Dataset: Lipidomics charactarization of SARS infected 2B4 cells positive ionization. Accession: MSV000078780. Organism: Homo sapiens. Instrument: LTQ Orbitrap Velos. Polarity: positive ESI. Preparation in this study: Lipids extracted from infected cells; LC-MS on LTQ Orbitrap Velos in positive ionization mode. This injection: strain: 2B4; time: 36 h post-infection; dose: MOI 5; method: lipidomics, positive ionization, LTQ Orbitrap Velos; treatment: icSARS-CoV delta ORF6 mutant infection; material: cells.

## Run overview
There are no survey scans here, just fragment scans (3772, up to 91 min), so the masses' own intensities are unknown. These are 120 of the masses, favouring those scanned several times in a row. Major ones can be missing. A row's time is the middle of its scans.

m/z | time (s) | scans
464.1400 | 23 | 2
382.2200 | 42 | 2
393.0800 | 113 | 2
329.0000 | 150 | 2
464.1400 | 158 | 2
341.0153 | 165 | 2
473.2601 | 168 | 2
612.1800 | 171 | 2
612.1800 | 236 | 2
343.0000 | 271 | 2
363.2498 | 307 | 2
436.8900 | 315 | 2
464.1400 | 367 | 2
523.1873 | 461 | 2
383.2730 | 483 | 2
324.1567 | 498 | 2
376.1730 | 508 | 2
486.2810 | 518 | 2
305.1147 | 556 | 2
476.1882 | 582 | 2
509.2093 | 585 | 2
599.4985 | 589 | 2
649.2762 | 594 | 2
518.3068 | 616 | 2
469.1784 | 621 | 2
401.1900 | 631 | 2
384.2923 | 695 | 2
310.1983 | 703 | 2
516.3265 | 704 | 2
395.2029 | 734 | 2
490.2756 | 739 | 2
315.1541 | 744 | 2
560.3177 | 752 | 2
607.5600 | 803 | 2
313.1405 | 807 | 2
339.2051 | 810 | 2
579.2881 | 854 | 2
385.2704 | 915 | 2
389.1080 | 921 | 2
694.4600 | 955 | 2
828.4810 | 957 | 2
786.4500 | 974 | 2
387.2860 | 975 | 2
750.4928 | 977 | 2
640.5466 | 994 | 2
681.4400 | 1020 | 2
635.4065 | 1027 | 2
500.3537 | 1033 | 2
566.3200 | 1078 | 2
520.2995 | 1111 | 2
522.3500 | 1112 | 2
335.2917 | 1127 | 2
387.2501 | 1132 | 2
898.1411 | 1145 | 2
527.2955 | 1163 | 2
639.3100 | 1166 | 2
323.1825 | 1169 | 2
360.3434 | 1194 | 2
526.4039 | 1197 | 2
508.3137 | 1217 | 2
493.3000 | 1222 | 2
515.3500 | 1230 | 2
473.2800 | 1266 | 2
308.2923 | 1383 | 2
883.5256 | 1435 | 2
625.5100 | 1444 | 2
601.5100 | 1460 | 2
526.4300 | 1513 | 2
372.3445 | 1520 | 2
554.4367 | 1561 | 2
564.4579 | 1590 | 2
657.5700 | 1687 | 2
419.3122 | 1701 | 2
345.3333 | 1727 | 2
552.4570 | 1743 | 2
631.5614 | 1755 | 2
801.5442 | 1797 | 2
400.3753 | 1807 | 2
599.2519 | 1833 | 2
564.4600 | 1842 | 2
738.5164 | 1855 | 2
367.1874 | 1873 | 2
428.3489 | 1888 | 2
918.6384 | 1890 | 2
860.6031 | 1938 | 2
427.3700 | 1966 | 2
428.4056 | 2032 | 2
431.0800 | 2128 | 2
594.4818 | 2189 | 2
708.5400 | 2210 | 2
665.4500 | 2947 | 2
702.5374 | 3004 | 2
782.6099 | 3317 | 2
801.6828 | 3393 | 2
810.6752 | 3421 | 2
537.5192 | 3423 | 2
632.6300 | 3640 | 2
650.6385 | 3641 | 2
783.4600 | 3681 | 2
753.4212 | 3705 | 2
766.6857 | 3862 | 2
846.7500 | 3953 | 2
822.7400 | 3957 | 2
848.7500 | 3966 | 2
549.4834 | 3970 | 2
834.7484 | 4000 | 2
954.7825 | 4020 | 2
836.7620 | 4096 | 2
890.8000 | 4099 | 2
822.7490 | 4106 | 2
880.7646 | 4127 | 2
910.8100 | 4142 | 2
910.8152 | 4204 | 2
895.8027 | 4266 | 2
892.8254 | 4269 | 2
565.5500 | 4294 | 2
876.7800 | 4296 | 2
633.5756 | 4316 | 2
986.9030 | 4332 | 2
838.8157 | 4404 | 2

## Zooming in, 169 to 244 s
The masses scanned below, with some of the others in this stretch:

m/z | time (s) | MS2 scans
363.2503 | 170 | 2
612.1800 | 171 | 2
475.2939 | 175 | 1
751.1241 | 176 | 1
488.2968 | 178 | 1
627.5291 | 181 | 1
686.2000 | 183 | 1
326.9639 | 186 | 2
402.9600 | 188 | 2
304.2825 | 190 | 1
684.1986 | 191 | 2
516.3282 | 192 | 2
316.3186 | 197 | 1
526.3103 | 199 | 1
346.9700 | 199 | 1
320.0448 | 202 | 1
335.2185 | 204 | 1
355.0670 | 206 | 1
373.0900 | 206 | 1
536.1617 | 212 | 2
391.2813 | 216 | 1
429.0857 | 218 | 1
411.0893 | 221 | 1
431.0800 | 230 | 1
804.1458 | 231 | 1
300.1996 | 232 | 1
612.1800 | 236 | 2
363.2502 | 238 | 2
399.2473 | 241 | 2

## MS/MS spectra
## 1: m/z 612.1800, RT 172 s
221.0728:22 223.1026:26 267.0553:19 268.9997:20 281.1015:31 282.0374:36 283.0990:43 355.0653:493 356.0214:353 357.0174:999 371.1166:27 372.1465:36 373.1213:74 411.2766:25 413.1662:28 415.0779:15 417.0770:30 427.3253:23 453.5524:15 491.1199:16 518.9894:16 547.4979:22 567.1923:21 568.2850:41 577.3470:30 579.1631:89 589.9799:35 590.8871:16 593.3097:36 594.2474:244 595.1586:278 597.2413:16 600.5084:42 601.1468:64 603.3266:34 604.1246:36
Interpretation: Likely siloxane background ion. This scan alone may not settle the call.

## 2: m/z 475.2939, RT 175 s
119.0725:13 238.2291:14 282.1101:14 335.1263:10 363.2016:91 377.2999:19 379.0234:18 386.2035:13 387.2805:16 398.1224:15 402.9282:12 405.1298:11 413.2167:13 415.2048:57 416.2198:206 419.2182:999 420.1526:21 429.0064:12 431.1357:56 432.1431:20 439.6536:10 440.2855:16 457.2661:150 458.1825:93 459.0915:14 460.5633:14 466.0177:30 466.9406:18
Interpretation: Tentative composition C28H44O4P+. This scan alone may not settle the call. Much of the strong signal is not assigned to this ion.

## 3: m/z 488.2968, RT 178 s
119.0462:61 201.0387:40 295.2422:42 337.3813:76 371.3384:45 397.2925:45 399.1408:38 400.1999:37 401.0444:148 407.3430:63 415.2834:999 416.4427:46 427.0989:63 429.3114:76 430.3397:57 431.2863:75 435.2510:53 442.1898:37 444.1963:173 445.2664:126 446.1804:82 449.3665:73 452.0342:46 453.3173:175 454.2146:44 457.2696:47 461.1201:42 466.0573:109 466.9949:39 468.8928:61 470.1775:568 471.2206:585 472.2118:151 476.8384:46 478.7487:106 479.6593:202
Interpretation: Tentative composition C28H42NO6+. Much of the strong signal is not assigned to this ion.

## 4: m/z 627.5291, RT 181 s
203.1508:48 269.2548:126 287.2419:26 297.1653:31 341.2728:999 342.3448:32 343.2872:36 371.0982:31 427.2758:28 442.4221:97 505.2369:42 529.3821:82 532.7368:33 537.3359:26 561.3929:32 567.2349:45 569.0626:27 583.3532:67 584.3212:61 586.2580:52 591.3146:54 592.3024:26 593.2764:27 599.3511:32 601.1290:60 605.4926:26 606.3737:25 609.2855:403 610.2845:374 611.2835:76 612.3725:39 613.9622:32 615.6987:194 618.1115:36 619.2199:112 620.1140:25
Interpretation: Tentative composition C39H72NaO4+. This ion alone may not settle the call. Much of the strong signal is not assigned to this ion.

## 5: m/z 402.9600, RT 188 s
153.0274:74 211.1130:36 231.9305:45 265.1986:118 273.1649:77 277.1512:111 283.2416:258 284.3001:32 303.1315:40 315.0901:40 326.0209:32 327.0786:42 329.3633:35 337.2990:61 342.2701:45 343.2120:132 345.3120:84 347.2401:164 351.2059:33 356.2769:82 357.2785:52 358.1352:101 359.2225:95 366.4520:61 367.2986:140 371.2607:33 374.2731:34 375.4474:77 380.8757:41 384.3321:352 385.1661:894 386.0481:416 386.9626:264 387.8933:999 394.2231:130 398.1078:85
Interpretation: Likely inorganic or metal-containing ion. This scan alone may not settle the call.

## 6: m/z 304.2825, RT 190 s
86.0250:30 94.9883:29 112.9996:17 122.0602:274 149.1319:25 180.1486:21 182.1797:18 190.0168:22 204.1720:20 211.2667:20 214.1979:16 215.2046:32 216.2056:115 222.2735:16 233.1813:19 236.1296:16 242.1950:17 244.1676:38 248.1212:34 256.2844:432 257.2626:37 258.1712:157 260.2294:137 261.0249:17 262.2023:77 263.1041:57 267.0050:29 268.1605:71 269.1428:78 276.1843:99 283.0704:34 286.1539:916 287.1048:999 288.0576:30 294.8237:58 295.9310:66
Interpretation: The ion is C17H38NO3+. This scan alone may not settle the call. Much of the strong signal is not assigned to this ion.

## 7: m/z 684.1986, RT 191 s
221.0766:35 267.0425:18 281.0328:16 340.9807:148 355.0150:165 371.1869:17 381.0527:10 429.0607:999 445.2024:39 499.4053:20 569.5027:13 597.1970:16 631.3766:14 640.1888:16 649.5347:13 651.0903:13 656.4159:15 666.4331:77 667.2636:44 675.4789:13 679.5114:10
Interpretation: Likely siloxane background ion. This scan alone may not settle the call.

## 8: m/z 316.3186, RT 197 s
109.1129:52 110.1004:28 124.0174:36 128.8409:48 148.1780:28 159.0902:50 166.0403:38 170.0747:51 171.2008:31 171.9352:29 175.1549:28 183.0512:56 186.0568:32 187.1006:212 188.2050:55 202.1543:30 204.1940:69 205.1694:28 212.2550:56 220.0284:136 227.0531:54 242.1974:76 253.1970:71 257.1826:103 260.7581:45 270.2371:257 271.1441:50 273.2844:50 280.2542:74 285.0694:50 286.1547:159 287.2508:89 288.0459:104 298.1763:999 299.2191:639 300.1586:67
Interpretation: Tentative composition C19H42NO2+. Much of the strong signal is not assigned to this ion.

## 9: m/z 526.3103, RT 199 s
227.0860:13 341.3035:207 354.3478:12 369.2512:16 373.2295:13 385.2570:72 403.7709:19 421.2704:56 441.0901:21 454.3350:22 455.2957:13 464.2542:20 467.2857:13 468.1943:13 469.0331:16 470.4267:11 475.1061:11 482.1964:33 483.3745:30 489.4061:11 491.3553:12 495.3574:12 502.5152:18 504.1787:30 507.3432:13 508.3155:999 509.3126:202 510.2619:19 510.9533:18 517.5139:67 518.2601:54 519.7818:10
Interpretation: Tentative composition C24H49NO9P+. Much of the strong signal is not assigned to this ion.

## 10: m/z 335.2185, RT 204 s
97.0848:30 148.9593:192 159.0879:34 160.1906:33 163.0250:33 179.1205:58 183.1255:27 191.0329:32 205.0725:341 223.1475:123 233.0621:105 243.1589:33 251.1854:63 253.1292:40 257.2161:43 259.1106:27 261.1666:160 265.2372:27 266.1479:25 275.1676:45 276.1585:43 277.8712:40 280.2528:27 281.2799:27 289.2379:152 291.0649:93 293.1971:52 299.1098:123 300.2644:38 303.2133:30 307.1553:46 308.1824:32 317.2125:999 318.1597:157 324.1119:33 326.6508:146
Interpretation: Tentative composition C20H31O4+. Much of the strong signal is not assigned to this ion.

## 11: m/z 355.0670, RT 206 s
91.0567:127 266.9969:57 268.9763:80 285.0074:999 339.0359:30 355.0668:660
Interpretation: Likely siloxane background ion.

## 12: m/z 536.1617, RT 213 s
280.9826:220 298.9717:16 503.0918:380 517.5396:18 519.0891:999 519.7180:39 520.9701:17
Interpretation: Likely siloxane background ion. This scan alone may not settle the call.

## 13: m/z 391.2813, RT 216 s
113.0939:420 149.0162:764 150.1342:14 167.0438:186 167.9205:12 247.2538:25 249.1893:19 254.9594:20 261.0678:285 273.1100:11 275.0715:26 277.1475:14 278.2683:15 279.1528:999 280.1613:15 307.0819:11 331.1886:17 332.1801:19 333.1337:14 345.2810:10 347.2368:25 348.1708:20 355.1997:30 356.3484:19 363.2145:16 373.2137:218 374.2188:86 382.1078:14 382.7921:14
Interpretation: Tentative composition C24H39O4+. This scan alone may not settle the call. Much of the strong signal is not assigned to this ion.

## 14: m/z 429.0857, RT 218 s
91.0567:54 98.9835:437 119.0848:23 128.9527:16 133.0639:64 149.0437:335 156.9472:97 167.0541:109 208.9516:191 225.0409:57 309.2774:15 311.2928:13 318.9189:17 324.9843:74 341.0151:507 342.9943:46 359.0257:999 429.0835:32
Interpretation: Likely siloxane background ion.

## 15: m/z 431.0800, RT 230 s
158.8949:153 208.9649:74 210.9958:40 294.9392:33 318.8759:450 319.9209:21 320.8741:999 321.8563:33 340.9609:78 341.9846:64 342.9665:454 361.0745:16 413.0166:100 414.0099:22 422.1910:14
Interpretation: Likely inorganic or metal-containing ion.

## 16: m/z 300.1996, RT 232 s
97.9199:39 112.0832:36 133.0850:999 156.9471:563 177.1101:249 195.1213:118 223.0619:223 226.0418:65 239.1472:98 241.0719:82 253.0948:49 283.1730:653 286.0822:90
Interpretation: [M+NH4]+ of C12H26O7, probably Hexaethylene glycol, OCCOCCOCCOCCOCCOCCO. This scan alone may not settle the call.
Chance of each structure for C12H26O7 [M+NH4]+:
  Hexaethylene glycol, OCCOCCOCCOCCOCCOCCO: 75%
  other: 25%
Peak formulas, by exact mass:
  m/z 283.1730 C12H27O7+ (NH3 lost)
  m/z 239.1472 C10H23O6+ (C2H7NO lost)
  m/z 195.1213 C8H19O5+
  m/z 133.0850 C6H13O3+

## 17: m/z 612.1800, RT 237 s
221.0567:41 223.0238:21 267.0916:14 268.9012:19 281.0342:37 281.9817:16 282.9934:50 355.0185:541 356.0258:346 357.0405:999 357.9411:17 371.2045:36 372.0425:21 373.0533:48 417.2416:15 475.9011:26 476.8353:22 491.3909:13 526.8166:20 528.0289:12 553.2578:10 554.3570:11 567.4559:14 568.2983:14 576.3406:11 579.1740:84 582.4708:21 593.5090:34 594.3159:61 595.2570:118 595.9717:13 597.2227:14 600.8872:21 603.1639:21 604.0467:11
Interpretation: Likely siloxane background ion. This scan alone may not settle the call.

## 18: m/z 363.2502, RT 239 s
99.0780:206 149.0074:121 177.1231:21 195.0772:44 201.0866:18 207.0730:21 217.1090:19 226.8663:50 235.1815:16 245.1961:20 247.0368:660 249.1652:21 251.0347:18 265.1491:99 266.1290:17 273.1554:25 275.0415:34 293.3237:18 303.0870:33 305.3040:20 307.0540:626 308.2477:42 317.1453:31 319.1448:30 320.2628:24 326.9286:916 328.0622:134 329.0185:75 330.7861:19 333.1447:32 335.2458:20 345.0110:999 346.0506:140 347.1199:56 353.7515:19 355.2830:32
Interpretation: Tentative composition C22H35O4+. This scan alone may not settle the call. Much of the strong signal is not assigned to this ion.

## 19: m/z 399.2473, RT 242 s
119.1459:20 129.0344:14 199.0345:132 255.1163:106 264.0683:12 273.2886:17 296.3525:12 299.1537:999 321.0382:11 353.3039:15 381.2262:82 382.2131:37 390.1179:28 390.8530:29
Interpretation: Tentative composition C18H40O7P+. Much of the strong signal is not assigned to this ion.

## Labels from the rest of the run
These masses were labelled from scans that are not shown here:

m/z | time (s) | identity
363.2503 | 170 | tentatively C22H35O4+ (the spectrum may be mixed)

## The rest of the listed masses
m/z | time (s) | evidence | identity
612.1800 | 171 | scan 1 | probably a siloxane background ion
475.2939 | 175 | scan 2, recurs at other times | tentatively C28H44O4P+ (the spectrum may be mixed) (perhaps background, or a peak's tail)
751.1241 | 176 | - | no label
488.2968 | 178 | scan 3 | tentatively C28H42NO6+ (the spectrum may be mixed)
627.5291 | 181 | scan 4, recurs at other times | tentatively C39H72NaO4+ (the spectrum may be mixed) (perhaps background, or a peak's tail)
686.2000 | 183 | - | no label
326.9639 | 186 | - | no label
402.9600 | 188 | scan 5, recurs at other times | probably an inorganic or metal-containing ion (perhaps background, or a peak's tail)
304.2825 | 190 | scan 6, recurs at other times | probably C17H38NO3+ (the spectrum may be mixed) (perhaps background, or a peak's tail)
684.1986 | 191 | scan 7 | probably a siloxane background ion
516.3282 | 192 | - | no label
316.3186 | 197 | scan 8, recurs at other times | tentatively C19H42NO2+ (the spectrum may be mixed) (perhaps background, or a peak's tail)
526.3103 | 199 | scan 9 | tentatively C24H49NO9P+ (the spectrum may be mixed)
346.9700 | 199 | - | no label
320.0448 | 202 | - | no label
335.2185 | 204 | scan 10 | tentatively C20H31O4+ (the spectrum may be mixed)
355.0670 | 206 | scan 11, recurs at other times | probably a siloxane background ion (perhaps background, or a peak's tail)
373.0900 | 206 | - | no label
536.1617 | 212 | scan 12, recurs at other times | probably a siloxane background ion (perhaps background, or a peak's tail)
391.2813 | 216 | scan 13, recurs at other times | tentatively C24H39O4+ (the spectrum may be mixed) (perhaps background, or a peak's tail)
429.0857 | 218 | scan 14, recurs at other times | probably a siloxane background ion (perhaps background, or a peak's tail)
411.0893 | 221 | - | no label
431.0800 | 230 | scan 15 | probably an inorganic or metal-containing ion
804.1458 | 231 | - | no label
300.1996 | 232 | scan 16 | likely Hexaethylene glycol, C12H26O7 [M+NH4]+, usually a lab contaminant
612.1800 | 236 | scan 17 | probably a siloxane background ion
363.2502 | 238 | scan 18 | tentatively C22H35O4+ (the spectrum may be mixed)
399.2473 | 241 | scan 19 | tentatively C18H40O7P+ (the spectrum may be mixed)